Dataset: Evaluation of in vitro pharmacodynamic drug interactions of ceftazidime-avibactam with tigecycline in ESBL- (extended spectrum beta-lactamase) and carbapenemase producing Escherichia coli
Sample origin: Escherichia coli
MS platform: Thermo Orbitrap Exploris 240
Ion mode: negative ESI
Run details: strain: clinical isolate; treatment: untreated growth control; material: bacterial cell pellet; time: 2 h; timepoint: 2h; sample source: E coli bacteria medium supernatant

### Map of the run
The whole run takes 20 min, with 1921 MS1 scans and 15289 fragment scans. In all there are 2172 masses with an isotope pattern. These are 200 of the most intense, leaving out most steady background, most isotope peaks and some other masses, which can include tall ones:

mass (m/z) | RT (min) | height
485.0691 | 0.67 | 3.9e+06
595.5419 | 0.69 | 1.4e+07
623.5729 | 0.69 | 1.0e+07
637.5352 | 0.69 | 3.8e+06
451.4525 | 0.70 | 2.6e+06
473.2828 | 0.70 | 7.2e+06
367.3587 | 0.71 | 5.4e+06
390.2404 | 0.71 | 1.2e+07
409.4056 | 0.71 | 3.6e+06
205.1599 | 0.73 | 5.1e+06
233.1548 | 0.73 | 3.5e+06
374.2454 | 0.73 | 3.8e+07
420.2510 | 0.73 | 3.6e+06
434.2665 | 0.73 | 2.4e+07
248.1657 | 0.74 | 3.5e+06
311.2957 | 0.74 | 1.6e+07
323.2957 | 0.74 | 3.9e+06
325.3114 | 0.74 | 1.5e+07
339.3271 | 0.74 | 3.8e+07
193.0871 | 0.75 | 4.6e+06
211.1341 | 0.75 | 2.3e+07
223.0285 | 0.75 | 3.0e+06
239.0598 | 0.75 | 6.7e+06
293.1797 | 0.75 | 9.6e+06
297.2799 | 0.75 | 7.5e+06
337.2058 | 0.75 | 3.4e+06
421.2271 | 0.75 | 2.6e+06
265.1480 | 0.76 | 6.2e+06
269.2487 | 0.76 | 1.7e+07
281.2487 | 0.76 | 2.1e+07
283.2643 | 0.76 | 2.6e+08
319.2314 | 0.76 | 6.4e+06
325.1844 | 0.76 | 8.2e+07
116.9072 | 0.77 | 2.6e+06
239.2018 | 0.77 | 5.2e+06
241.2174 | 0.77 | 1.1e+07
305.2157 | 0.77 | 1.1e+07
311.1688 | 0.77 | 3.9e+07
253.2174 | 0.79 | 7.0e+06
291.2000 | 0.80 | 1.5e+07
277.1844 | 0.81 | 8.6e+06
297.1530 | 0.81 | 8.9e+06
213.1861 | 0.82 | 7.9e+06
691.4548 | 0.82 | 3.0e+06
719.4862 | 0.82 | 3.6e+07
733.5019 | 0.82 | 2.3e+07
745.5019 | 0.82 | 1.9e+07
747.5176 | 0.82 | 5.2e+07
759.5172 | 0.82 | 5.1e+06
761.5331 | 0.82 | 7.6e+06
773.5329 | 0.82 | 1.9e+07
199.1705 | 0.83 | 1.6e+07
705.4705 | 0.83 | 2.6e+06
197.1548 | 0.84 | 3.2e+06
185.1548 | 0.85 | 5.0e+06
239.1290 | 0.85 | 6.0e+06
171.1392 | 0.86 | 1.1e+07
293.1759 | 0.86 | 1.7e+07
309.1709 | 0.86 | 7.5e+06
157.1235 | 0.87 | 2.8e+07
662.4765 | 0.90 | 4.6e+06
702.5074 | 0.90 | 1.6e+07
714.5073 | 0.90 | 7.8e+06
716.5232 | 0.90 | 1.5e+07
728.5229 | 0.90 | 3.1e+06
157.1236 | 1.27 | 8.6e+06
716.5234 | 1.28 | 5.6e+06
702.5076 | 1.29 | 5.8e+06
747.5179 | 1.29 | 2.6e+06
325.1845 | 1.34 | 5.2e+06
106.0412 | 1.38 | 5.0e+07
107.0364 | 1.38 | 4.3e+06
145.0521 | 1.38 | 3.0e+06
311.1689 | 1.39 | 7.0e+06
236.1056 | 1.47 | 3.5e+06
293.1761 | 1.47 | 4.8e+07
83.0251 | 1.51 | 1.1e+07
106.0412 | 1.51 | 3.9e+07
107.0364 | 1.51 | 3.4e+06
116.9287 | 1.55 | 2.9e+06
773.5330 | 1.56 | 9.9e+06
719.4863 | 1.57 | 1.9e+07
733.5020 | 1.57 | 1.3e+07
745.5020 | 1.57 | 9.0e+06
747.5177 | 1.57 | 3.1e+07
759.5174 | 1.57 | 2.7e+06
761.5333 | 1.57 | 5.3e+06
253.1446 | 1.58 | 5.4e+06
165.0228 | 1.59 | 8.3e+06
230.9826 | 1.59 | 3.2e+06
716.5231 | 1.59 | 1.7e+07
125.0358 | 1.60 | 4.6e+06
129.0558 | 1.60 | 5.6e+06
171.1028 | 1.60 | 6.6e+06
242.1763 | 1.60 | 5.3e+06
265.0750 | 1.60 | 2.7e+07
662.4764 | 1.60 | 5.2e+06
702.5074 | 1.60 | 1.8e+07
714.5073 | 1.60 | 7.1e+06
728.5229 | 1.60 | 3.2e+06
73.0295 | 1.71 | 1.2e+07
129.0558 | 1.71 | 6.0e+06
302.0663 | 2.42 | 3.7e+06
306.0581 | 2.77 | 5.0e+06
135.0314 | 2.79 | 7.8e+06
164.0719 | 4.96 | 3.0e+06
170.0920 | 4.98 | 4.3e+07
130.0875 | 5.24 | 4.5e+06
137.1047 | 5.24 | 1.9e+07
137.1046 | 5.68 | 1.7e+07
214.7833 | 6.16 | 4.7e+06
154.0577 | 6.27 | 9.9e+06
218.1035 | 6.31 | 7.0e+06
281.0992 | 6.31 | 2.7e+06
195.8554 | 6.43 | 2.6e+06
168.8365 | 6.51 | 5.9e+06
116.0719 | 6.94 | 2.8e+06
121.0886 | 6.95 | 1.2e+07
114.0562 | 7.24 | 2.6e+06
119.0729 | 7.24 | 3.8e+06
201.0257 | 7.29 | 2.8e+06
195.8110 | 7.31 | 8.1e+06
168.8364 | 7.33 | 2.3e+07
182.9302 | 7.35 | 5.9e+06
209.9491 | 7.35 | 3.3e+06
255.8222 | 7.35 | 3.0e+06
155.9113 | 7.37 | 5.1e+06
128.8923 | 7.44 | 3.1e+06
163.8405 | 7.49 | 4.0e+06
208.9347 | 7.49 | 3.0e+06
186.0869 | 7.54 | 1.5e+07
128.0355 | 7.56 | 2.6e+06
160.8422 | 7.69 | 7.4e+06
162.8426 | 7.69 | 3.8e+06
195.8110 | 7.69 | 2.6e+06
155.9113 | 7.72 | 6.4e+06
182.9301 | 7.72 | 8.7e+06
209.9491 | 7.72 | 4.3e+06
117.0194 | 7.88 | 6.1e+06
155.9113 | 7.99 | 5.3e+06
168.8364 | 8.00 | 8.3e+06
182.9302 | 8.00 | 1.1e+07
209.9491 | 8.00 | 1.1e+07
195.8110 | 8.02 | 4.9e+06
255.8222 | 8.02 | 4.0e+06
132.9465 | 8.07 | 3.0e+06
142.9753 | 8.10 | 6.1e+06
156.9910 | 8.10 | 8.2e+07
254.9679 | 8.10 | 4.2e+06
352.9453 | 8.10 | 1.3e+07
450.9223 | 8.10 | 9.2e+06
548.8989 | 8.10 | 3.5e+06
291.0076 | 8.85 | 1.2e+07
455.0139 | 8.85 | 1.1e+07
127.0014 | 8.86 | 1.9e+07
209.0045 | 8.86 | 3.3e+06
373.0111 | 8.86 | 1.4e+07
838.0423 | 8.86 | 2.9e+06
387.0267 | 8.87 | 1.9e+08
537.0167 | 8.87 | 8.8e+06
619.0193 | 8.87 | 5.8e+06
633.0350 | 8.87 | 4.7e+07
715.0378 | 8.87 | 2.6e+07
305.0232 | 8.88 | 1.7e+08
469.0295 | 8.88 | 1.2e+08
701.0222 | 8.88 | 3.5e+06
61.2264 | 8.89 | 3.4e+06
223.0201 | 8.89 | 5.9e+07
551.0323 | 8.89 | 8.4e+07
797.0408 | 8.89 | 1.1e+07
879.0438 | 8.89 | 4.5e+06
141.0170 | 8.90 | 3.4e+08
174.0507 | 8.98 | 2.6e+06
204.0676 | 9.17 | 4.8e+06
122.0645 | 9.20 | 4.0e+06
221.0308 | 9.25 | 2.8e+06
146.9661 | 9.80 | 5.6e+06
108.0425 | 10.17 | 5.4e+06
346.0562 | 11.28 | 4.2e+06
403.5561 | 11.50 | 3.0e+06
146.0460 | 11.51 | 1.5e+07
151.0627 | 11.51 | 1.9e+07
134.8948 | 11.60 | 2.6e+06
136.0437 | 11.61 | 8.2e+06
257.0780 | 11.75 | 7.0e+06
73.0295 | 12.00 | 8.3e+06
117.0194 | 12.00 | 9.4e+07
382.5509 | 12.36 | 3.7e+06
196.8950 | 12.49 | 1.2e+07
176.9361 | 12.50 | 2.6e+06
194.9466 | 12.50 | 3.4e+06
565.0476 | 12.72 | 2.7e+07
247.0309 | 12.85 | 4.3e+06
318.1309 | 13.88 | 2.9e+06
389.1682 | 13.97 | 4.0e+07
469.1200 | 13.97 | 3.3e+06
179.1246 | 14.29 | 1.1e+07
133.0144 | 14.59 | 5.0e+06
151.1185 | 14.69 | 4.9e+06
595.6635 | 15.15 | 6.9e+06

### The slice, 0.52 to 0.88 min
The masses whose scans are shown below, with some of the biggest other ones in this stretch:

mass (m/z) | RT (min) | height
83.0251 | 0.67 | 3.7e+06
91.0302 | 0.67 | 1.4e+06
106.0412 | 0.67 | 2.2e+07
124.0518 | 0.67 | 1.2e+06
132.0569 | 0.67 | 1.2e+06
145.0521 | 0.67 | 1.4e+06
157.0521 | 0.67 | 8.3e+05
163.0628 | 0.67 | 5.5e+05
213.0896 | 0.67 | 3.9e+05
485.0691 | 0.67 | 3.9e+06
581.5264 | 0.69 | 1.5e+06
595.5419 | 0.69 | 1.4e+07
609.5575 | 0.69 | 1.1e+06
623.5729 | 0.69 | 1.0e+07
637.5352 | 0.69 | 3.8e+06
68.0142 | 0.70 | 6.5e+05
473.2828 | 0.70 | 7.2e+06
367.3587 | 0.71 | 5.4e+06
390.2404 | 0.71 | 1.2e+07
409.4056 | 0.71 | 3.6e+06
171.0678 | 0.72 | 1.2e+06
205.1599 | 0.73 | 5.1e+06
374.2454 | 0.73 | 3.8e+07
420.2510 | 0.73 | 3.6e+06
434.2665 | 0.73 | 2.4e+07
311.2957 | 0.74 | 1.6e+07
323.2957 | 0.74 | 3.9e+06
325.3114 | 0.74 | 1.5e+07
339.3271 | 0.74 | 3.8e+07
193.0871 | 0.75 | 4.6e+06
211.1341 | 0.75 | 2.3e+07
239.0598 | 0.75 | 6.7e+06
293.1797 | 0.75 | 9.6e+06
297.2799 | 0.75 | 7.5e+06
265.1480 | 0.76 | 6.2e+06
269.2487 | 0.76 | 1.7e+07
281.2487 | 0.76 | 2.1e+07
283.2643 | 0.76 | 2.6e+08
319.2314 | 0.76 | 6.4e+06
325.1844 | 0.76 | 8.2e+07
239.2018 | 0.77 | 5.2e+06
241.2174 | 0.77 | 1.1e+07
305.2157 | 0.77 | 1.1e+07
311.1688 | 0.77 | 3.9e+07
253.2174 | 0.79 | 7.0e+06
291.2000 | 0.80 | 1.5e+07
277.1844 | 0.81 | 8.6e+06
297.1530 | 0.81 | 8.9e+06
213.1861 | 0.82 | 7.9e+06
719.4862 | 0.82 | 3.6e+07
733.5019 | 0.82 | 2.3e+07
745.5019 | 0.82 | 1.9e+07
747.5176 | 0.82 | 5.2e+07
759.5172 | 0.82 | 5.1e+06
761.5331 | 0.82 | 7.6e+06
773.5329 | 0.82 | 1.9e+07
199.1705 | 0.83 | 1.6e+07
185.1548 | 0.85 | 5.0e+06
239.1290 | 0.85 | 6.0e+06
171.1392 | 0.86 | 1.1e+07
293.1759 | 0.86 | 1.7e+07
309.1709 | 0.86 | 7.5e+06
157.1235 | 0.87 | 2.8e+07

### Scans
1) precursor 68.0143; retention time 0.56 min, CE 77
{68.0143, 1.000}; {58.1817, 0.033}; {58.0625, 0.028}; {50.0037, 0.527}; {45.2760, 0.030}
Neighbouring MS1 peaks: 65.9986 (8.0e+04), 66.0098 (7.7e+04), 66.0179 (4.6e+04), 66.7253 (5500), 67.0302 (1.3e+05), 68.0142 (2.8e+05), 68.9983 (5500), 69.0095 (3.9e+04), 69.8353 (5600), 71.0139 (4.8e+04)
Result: Likely formula C3H3NO ([M-H]-, ion C3H2NO-).
Annotated peaks:
m/z 68.0143 C3H2NO- precursor
m/z 50.0037 C3N-

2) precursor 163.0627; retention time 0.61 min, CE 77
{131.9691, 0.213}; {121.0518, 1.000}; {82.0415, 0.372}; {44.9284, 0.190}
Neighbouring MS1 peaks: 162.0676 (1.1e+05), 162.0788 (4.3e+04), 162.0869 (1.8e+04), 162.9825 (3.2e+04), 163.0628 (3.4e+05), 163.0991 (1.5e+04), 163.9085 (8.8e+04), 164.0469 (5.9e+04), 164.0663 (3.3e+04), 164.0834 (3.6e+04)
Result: Likely formula C7H8N4O ([M-H]-, ion C7H7N4O-).
Annotated peaks:
m/z 121.0518 C5H5N4-
m/z 82.0415 C3H4N3-
Candidates for C7H8N4O [M-H]-, with the chance of each:
2,5-dimethyl-1H-[1,2,4]triazolo[1,5-a]pyrimidin-7-one, Cc1cc(=O)n2[nH]c(C)nc2n1: 6%
N-(4-cyano-5-methyl-1H-pyrazol-3-yl)acetamide, CC(=O)Nc1n[nH]c(C)c1C#N: 4%
3,7-dimethyl-1H-[1,2,4]triazolo[4,3-a]pyrimidin-5-one, Cc1cc(=O)n2c(C)n[nH]c2n1: 3%
not listed: 87%

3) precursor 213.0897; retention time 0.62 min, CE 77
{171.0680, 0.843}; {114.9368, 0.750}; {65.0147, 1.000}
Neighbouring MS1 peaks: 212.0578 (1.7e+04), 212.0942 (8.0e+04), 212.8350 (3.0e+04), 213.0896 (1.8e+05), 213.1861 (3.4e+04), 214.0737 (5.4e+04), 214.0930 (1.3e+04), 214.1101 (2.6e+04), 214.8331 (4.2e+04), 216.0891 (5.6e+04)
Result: Likely formula C10H10N6 ([M-H]-, ion C10H9N6-). This scan alone may not settle the call.
Annotated peaks:
m/z 171.0680 C9H7N4-
m/z 65.0147 C3HN2-

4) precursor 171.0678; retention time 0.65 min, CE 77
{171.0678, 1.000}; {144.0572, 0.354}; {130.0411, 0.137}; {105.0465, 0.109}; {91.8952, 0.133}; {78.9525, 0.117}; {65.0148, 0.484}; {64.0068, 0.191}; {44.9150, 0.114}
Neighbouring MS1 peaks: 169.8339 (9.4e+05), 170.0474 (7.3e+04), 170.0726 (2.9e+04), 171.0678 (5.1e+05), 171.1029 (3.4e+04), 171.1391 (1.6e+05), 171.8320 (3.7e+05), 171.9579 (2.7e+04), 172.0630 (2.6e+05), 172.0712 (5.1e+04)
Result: The ion is C9H7N4-.
Annotated peaks:
m/z 171.0678 C9H7N4- precursor
m/z 144.0572 C8H6N3-
m/z 130.0411 C7H4N3-
m/z 105.0465 C6H5N2-
m/z 65.0148 C3HN2-
m/z 64.0068 C3N2-•

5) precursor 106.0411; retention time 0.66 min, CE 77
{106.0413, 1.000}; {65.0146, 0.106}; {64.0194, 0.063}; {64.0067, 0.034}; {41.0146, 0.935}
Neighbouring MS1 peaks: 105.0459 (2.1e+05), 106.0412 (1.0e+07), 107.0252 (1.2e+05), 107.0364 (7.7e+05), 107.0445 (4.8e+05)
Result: Likely formula C5H5N3 ([M-H]-, ion C5H4N3-).
Annotated peaks:
m/z 106.0413 C5H4N3- precursor
m/z 65.0146 C3HN2-
m/z 64.0194 C4H2N-
Candidates for C5H5N3 [M-H]-, with the chance of each:
5-ethynyl-1H-imidazol-2-amine, C#Cc1cnc(N)[nH]1: 6%
CC(CC#N)=NC#N (in silico): 4%
not listed: 90%

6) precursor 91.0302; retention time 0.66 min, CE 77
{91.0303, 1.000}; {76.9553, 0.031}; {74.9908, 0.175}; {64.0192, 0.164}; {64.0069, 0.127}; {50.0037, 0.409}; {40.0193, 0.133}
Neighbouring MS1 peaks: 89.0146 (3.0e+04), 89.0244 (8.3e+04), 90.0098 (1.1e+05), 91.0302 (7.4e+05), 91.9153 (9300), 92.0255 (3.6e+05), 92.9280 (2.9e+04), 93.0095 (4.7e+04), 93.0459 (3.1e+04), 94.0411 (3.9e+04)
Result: Likely formula C5H4N2 ([M-H]-, ion C5H3N2-).
Annotated peaks:
m/z 91.0303 C5H3N2- precursor
m/z 64.0192 C4H2N-
m/z 64.0069 C3N2-•
m/z 50.0037 C3N-
Candidates for C5H4N2 [M-H]-, with the chance of each:
Pyrrole-2-carbonitrile, N#Cc1ccc[nH]1: 8%
1H-pyrrole-3-carbonitrile, N#Cc1cc[nH]c1: 6%
not listed: 86%

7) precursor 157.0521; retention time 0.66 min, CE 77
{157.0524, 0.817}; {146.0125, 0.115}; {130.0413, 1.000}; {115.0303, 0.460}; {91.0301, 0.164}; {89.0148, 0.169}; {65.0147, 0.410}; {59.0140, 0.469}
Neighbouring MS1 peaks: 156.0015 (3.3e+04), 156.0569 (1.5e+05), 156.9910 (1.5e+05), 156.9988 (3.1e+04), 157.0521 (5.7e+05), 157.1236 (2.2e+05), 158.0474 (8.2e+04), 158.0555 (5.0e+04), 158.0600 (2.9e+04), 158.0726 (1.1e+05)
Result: Likely formula C8H6N4 ([M-H]-, ion C8H5N4-).
Annotated peaks:
m/z 157.0524 C8H5N4- precursor
m/z 130.0413 C7H4N3-
m/z 91.0301 C5H3N2-
m/z 65.0147 C3HN2-
Candidates for C8H6N4 [M-H]-, with the chance of each:
[3-(cyanoamino)phenyl]cyanamide, N#CNc1cccc(NC#N)c1: 3%
[2-(cyanoamino)phenyl]cyanamide, N#CNc1ccccc1NC#N: 3%
quinoxaline-2,3-diimine, N=C1N=c2ccccc2=NC1=N: 3%
[4-(cyanoamino)phenyl]cyanamide, N#CNc1ccc(NC#N)cc1: 3%
not listed: 88%

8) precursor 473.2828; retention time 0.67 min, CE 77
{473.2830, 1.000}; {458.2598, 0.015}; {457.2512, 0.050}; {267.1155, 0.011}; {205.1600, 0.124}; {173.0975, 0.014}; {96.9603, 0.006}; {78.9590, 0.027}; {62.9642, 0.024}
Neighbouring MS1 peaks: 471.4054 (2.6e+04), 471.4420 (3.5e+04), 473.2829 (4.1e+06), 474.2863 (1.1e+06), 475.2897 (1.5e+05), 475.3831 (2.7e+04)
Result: Likely formula C28H43O4P ([M-H]-, ion C28H42O4P-). Class: Organic phosphoric acids and derivatives.
Annotated peaks:
m/z 473.2830 C28H42O4P- precursor
m/z 458.2598 C27H39O4P-•
m/z 457.2512 C27H38O4P-
m/z 267.1155 C14H20O3P-
m/z 205.1600 C14H21O-
m/z 173.0975 C12H13O-
m/z 78.9590 O3P-
Candidates for C28H43O4P [M-H]-, with the chance of each:
bis(2,4-ditert-butylphenyl) hydrogen phosphate, CC(C)(C)c1ccc(OP(=O)(O)Oc2ccc(C(C)(C)C)cc2C(C)(C)C)c(C(C)(C)C)c1: 46%
bis(3,5-ditert-butyl-4-hydroxyphenyl)phosphinic acid, CC(C)(C)c1cc(P(=O)(O)c2cc(C(C)(C)C)c(O)c(C(C)(C)C)c2)cc(C(C)(C)C)c1O: 9%
CC(C)(C)CC(C)(C)c1ccc(OP(=O)(O)Oc2ccc(C(C)(C)CC(C)(C)C)cc2)cc1: 6%
bis(3,5-ditert-butylphenyl) hydrogen phosphate, CC(C)(C)c1cc(OP(=O)(O)Oc2cc(C(C)(C)C)cc(C(C)(C)C)c2)cc(C(C)(C)C)c1: 3%
not listed: 36%

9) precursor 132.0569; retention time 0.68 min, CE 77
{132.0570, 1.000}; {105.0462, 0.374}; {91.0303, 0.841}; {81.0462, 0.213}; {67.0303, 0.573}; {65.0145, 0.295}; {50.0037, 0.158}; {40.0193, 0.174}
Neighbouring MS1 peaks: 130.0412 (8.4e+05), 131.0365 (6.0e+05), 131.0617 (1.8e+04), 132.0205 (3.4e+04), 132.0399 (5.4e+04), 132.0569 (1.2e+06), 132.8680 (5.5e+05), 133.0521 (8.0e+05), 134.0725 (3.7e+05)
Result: The ion is C7H6N3-.
Annotated peaks:
m/z 132.0570 C7H6N3- precursor
m/z 105.0462 C6H5N2-
m/z 91.0303 C5H3N2-
m/z 67.0303 C3H3N2-
m/z 65.0145 C3HN2-
m/z 50.0037 C3N-
m/z 40.0193 C2H2N-

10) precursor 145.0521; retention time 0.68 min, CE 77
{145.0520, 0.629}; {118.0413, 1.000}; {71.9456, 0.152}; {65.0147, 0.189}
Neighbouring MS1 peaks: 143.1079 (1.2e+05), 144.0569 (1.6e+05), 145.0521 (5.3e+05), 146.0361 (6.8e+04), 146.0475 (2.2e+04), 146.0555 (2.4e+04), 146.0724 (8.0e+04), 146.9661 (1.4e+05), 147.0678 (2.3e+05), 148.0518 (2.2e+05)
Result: Likely formula C7H6N4 ([M-H]-, ion C7H5N4-).
Annotated peaks:
m/z 145.0520 C7H5N4- precursor
m/z 118.0413 C6H4N3-
m/z 65.0147 C3HN2-

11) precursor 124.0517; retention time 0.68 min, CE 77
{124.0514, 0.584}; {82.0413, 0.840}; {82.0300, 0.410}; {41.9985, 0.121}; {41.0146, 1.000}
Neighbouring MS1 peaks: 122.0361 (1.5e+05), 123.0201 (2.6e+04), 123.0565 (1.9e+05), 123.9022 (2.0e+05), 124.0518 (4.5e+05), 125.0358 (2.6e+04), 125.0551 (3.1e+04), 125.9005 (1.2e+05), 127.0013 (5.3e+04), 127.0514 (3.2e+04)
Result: The ion is C5H6N3O-.
Annotated peaks:
m/z 124.0514 C5H6N3O- precursor
m/z 82.0413 C3H4N3-
m/z 82.0300 C4H4NO-
m/z 41.9985 CNO-

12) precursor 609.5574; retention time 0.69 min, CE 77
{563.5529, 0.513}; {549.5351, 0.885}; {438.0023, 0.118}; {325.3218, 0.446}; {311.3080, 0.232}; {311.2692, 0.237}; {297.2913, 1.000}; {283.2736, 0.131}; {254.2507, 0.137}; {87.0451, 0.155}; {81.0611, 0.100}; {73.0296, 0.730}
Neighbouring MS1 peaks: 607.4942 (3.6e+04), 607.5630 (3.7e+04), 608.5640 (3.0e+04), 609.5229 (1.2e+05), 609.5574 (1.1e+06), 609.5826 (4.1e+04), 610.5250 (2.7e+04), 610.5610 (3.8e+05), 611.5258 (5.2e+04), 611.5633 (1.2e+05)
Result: The ion is C37H73N2O4-.
Annotated peaks:
m/z 563.5529 C36H71N2O2-
m/z 549.5351 C35H69N2O2-
m/z 325.3218 C20H41N2O-
m/z 311.3080 C19H39N2O-
m/z 297.2913 C18H37N2O-
m/z 87.0451 C4H7O2-
m/z 73.0296 C3H5O2-

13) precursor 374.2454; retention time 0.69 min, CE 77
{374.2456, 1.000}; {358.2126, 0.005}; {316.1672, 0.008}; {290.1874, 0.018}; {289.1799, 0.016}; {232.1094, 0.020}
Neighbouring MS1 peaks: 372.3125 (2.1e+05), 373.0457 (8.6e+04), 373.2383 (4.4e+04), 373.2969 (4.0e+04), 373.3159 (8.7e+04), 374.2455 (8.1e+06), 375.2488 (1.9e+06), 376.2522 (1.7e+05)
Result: The ion is C21H32N3O3-.
Annotated peaks:
m/z 374.2456 C21H32N3O3- precursor
m/z 358.2126 C20H28N3O3-
m/z 316.1672 C17H22N3O3-
m/z 290.1874 C16H24N3O2-
m/z 289.1799 C16H23N3O2-•
m/z 232.1094 C12H14N3O2-

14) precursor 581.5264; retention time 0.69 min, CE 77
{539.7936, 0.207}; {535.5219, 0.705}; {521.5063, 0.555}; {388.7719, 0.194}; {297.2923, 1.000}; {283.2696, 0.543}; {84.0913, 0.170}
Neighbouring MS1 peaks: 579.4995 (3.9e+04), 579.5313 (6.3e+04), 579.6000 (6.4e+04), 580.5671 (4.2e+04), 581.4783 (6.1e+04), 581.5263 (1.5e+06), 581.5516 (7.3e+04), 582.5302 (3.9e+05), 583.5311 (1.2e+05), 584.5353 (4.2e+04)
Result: The ion is C35H69N2O4-. Class: Fatty Acyls.
Annotated peaks:
m/z 535.5219 C34H67N2O2-
m/z 521.5063 C33H65N2O2-
m/z 297.2923 C18H37N2O-

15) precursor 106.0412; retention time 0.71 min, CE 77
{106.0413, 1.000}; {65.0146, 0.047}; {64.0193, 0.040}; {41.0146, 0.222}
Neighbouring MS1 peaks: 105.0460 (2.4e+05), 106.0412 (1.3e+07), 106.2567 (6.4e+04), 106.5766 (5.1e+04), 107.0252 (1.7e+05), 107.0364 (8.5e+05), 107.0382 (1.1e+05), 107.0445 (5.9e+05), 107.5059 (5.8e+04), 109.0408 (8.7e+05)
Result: Likely formula C5H5N3 ([M-H]-, ion C5H4N3-).
Annotated peaks:
m/z 106.0413 C5H4N3- precursor
m/z 65.0146 C3HN2-
m/z 64.0193 C4H2N-
Candidates for C5H5N3 [M-H]-, with the chance of each:
5-ethynyl-1H-imidazol-2-amine, C#Cc1cnc(N)[nH]1: 11%
CC(CC#N)=NC#N (in silico): 4%
not listed: 85%

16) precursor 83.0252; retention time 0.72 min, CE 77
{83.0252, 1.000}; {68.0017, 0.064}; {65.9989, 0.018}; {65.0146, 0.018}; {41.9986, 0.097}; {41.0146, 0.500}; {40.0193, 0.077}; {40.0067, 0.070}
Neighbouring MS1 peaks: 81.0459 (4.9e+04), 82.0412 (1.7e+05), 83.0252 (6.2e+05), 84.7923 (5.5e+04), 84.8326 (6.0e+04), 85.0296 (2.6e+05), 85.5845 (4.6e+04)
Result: Likely formula C3H4N2O ([M-H]-, ion C3H3N2O-).
Annotated peaks:
m/z 83.0252 C3H3N2O- precursor
m/z 68.0017 C2N2O-•
m/z 41.9986 CNO-
m/z 40.0193 C2H2N-
Candidates for C3H4N2O [M-H]-, with the chance of each:
N-cyanoacetamide, CC(=O)NC#N: 25%
not listed: 75%

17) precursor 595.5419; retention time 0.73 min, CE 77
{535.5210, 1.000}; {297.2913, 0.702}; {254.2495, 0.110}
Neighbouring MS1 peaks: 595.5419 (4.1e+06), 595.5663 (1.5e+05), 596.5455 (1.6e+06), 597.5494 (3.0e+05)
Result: The ion is C36H71N2O4-. Class: Fatty Acyls.
Annotated peaks:
m/z 535.5210 C34H67N2O2-
m/z 297.2913 C18H37N2O-
m/z 254.2495 C16H32NO-

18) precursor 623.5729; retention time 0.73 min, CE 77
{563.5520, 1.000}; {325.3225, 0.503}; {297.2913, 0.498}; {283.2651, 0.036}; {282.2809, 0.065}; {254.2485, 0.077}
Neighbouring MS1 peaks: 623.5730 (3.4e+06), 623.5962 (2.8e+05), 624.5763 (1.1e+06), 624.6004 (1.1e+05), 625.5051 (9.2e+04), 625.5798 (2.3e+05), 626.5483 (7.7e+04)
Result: The ion is C38H75N2O4-.
Annotated peaks:
m/z 563.5520 C36H71N2O2-
m/z 325.3225 C20H41N2O-
m/z 297.2913 C18H37N2O-
m/z 282.2809 C18H36NO-
m/z 254.2485 C16H32NO-

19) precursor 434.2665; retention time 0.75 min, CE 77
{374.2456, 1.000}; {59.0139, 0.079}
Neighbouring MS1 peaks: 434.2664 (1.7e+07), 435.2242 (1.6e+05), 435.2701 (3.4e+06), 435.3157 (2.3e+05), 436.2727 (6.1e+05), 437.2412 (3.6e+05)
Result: Elutes with scan 13, and together they fit one molecule, C21H33N3O3, as [M-H]- there and [M+CH3COO]- here. That would make the ion C23H36N3O5-.
Annotated peaks:
m/z 374.2456 C21H32N3O3-
m/z 59.0139 C2H3O2-

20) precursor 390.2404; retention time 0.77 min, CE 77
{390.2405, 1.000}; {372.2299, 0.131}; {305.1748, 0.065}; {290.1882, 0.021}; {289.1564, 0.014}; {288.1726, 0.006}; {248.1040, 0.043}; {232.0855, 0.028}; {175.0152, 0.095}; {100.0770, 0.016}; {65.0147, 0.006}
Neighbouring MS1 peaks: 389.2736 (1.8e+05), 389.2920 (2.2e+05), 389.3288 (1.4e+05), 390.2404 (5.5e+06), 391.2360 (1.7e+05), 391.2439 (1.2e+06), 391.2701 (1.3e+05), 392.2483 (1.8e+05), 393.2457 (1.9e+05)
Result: Likely formula C21H33N3O4 ([M-H]-, ion C21H32N3O4-).
Annotated peaks:
m/z 390.2405 C21H32N3O4- precursor
m/z 372.2299 C21H30N3O3-
m/z 305.1748 C16H23N3O3-•
m/z 290.1882 C16H24N3O2-
m/z 289.1564 C16H21N2O3-
m/z 288.1726 C16H22N3O2-
m/z 248.1040 C12H14N3O3-
m/z 232.0855 C12H12N2O3-•
m/z 100.0770 C5H10NO-
m/z 65.0147 C3HN2-
Candidates for C21H33N3O4 [M-H]-, with the chance of each:
CC(C)(C)C(=O)Nc1cc(NC(=O)C(C)(C)C)c(O)c(NC(=O)C(C)(C)C)c1 (in silico): 14%
CC(C)(C)NC(=O)c1cc(NC(=O)C(C)(C)C)c(O)c(NC(=O)C(C)(C)C)c1: 6%
CC(C)(C)NC(=O)c1cc(NC(=O)C(C)(C)C)cc(NC(=O)C(C)(C)C)c1O: 3%
not listed: 77%

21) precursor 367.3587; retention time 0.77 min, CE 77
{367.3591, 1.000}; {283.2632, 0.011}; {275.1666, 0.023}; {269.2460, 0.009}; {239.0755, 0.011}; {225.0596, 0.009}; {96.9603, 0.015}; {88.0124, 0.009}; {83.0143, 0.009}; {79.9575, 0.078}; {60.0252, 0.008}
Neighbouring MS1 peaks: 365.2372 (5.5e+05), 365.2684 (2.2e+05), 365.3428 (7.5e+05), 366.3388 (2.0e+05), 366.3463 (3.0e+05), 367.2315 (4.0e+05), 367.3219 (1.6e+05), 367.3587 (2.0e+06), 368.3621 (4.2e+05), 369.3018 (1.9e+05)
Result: Tentative composition C24H47O2-.

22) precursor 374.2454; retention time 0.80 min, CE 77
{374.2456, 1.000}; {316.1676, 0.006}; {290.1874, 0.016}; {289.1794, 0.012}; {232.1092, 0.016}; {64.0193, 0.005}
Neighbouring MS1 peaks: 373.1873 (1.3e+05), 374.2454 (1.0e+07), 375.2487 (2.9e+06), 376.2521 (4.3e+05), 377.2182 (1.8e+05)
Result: Tentatively CC(C)(C)C(=O)Nc1cc(NC(=O)C(C)(C)C)cc(NC(=O)C(C)(C)C)c1 (C21H33N3O3, [M-H]-). Class: Benzene and substituted derivatives.
Annotated peaks:
m/z 374.2456 C21H32N3O3- precursor
m/z 316.1676 C17H22N3O3-
m/z 290.1874 C16H24N3O2-
m/z 289.1794 C16H23N3O2-•
m/z 232.1092 C12H14N3O2-
m/z 64.0193 C4H2N-
Candidates for C21H33N3O3 [M-H]-, with the chance of each:
CC(C)(C)C(=O)Nc1cc(NC(=O)C(C)(C)C)cc(NC(=O)C(C)(C)C)c1: 55%
not listed: 45%

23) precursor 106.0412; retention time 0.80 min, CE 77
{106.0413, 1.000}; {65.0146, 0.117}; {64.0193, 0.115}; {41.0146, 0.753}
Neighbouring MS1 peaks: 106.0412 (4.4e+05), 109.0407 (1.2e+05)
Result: Likely formula C5H5N3 ([M-H]-, ion C5H4N3-).
Annotated peaks:
m/z 106.0413 C5H4N3- precursor
m/z 65.0146 C3HN2-
m/z 64.0193 C4H2N-
Candidates for C5H5N3 [M-H]-, with the chance of each:
5-ethynyl-1H-imidazol-2-amine, C#Cc1cnc(N)[nH]1: 11%
CC(CC#N)=NC#N (in silico): 4%
not listed: 85%

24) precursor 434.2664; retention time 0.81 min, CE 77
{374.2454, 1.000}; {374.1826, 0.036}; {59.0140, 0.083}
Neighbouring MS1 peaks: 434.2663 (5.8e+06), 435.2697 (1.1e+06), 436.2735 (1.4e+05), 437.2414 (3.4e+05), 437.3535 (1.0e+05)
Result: Elutes with scan 22, and the two masses fit one molecule, C21H33N3O3, as [M-H]- there and [M+CH3COO]- here. The ion is then C23H36N3O5-.
Annotated peaks:
m/z 374.2454 C21H32N3O3-
m/z 59.0140 C2H3O2-
Candidates for C21H33N3O3 [M+CH3COO]-, with the chance of each:
CC(C)(C)C(=O)Nc1cc(NC(=O)C(C)(C)C)cc(NC(=O)C(C)(C)C)c1: 49%
N-[3,5-bis(3-methylbutanoylamino)phenyl]-3-methylbutanamide, CC(C)CC(=O)Nc1cc(NC(=O)CC(C)C)cc(NC(=O)CC(C)C)c1: 4%
not listed: 47%

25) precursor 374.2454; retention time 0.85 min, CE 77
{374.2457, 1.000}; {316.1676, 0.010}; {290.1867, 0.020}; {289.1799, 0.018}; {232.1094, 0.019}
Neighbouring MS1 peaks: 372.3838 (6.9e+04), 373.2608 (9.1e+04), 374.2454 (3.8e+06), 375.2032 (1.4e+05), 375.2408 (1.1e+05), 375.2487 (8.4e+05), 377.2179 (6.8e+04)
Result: Tentatively CC(C)(C)C(=O)Nc1cc(NC(=O)C(C)(C)C)cc(NC(=O)C(C)(C)C)c1 (C21H33N3O3, [M-H]-). Class: Benzene and substituted derivatives.
Annotated peaks:
m/z 374.2457 C21H32N3O3- precursor
m/z 316.1676 C17H22N3O3-
m/z 290.1867 C16H24N3O2-
m/z 289.1799 C16H23N3O2-•
m/z 232.1094 C12H14N3O2-
Candidates for C21H33N3O3 [M-H]-, with the chance of each:
CC(C)(C)C(=O)Nc1cc(NC(=O)C(C)(C)C)cc(NC(=O)C(C)(C)C)c1: 55%
not listed: 45%

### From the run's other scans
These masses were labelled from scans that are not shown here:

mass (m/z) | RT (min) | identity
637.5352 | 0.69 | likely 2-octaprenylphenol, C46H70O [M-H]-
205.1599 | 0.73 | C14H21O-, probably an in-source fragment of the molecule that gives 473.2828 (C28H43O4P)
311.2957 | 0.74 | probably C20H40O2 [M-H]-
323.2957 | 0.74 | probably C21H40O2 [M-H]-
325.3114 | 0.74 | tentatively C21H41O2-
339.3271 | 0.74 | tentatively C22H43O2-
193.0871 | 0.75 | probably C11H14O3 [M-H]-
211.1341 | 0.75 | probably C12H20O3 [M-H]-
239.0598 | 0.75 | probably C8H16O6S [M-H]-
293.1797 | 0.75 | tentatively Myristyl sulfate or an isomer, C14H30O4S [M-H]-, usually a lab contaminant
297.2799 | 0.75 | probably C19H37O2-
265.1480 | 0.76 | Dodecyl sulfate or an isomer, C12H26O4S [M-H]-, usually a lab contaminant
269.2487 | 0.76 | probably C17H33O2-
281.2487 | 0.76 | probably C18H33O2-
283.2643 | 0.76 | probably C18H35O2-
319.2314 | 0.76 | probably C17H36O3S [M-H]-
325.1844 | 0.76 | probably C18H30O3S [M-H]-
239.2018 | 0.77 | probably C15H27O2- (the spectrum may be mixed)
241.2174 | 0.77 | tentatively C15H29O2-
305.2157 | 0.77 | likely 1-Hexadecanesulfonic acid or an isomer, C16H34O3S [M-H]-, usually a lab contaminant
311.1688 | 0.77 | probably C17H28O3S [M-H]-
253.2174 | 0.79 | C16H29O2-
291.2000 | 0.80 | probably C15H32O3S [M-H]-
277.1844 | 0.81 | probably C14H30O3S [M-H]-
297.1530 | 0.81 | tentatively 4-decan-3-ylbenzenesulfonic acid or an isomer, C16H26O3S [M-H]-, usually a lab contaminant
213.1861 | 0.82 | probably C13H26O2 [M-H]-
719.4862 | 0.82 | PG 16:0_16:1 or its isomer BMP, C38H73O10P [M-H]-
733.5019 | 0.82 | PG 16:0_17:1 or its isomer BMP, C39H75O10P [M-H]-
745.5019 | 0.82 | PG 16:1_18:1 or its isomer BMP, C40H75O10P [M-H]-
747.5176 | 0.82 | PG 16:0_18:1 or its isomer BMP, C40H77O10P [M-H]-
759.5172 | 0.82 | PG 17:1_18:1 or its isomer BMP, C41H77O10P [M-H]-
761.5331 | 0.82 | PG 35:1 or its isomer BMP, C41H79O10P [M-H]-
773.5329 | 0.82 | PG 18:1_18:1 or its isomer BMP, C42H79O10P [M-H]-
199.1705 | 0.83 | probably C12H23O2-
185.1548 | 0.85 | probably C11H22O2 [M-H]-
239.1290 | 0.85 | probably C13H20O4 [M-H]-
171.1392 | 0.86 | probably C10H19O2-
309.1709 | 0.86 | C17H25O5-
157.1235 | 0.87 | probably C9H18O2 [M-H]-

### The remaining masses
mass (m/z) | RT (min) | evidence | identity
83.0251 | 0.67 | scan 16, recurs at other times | probably C3H4N2O [M-H]- (perhaps background, or a peak's tail)
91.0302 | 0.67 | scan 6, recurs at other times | probably C5H4N2 [M-H]- (perhaps background, or a peak's tail)
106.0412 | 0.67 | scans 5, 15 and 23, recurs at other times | probably C5H5N3 [M-H]- (perhaps background, or a peak's tail)
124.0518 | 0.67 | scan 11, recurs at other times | C5H6N3O- (perhaps background, or a peak's tail)
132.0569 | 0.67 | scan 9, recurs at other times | C7H6N3- (perhaps background, or a peak's tail)
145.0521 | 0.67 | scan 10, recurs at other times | probably C7H6N4 [M-H]- (perhaps background, or a peak's tail)
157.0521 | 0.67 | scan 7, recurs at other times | probably C8H6N4 [M-H]- (perhaps background, or a peak's tail)
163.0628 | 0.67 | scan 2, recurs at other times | probably C7H8N4O [M-H]- (perhaps background, or a peak's tail)
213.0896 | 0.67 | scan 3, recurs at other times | probably C10H10N6 [M-H]- (perhaps background, or a peak's tail)
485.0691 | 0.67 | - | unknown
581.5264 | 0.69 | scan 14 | C35H69N2O4-
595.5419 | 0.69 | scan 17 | C36H71N2O4-
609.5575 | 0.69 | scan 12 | C37H73N2O4-
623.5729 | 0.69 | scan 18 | C38H75N2O4-
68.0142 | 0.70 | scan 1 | probably C3H3NO [M-H]-
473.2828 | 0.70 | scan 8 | probably C28H43O4P [M-H]-
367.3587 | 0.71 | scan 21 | tentatively C24H47O2-
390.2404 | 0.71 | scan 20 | probably C21H33N3O4 [M-H]-
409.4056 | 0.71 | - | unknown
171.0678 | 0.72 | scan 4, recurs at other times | C9H7N4- (perhaps background, or a peak's tail)
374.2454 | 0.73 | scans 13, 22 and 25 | tentatively CC(C)(C)C(=O)Nc1cc(NC(=O)C(C)(C)C)cc(NC(=O)C(C)(C)C)c1, C21H33N3O3 [M-H]-, usually a lab contaminant
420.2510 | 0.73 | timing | probably [M+HCOO]- of the molecule that gives 374.2454 (C21H33N3O3), usually a lab contaminant
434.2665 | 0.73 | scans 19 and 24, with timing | probably [M+CH3COO]- of the molecule that gives 374.2454 (C21H33N3O3), usually a lab contaminant
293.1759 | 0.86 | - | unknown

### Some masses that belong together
- At 0.70 min, 2 masses probably come from one molecule, C28H43O4P: 473.2828 [M-H]- and 205.1599 fragment.
- At 0.73 min, 3 masses probably come from one molecule, tentatively CC(C)(C)C(=O)Nc1cc(NC(=O)C(C)(C)C)cc(NC(=O)C(C)(C)C)c1 (C21H33N3O3), usually a lab contaminant: 374.2454 [M-H]-, 420.2510 [M+HCOO]- and 434.2665 [M+CH3COO]-.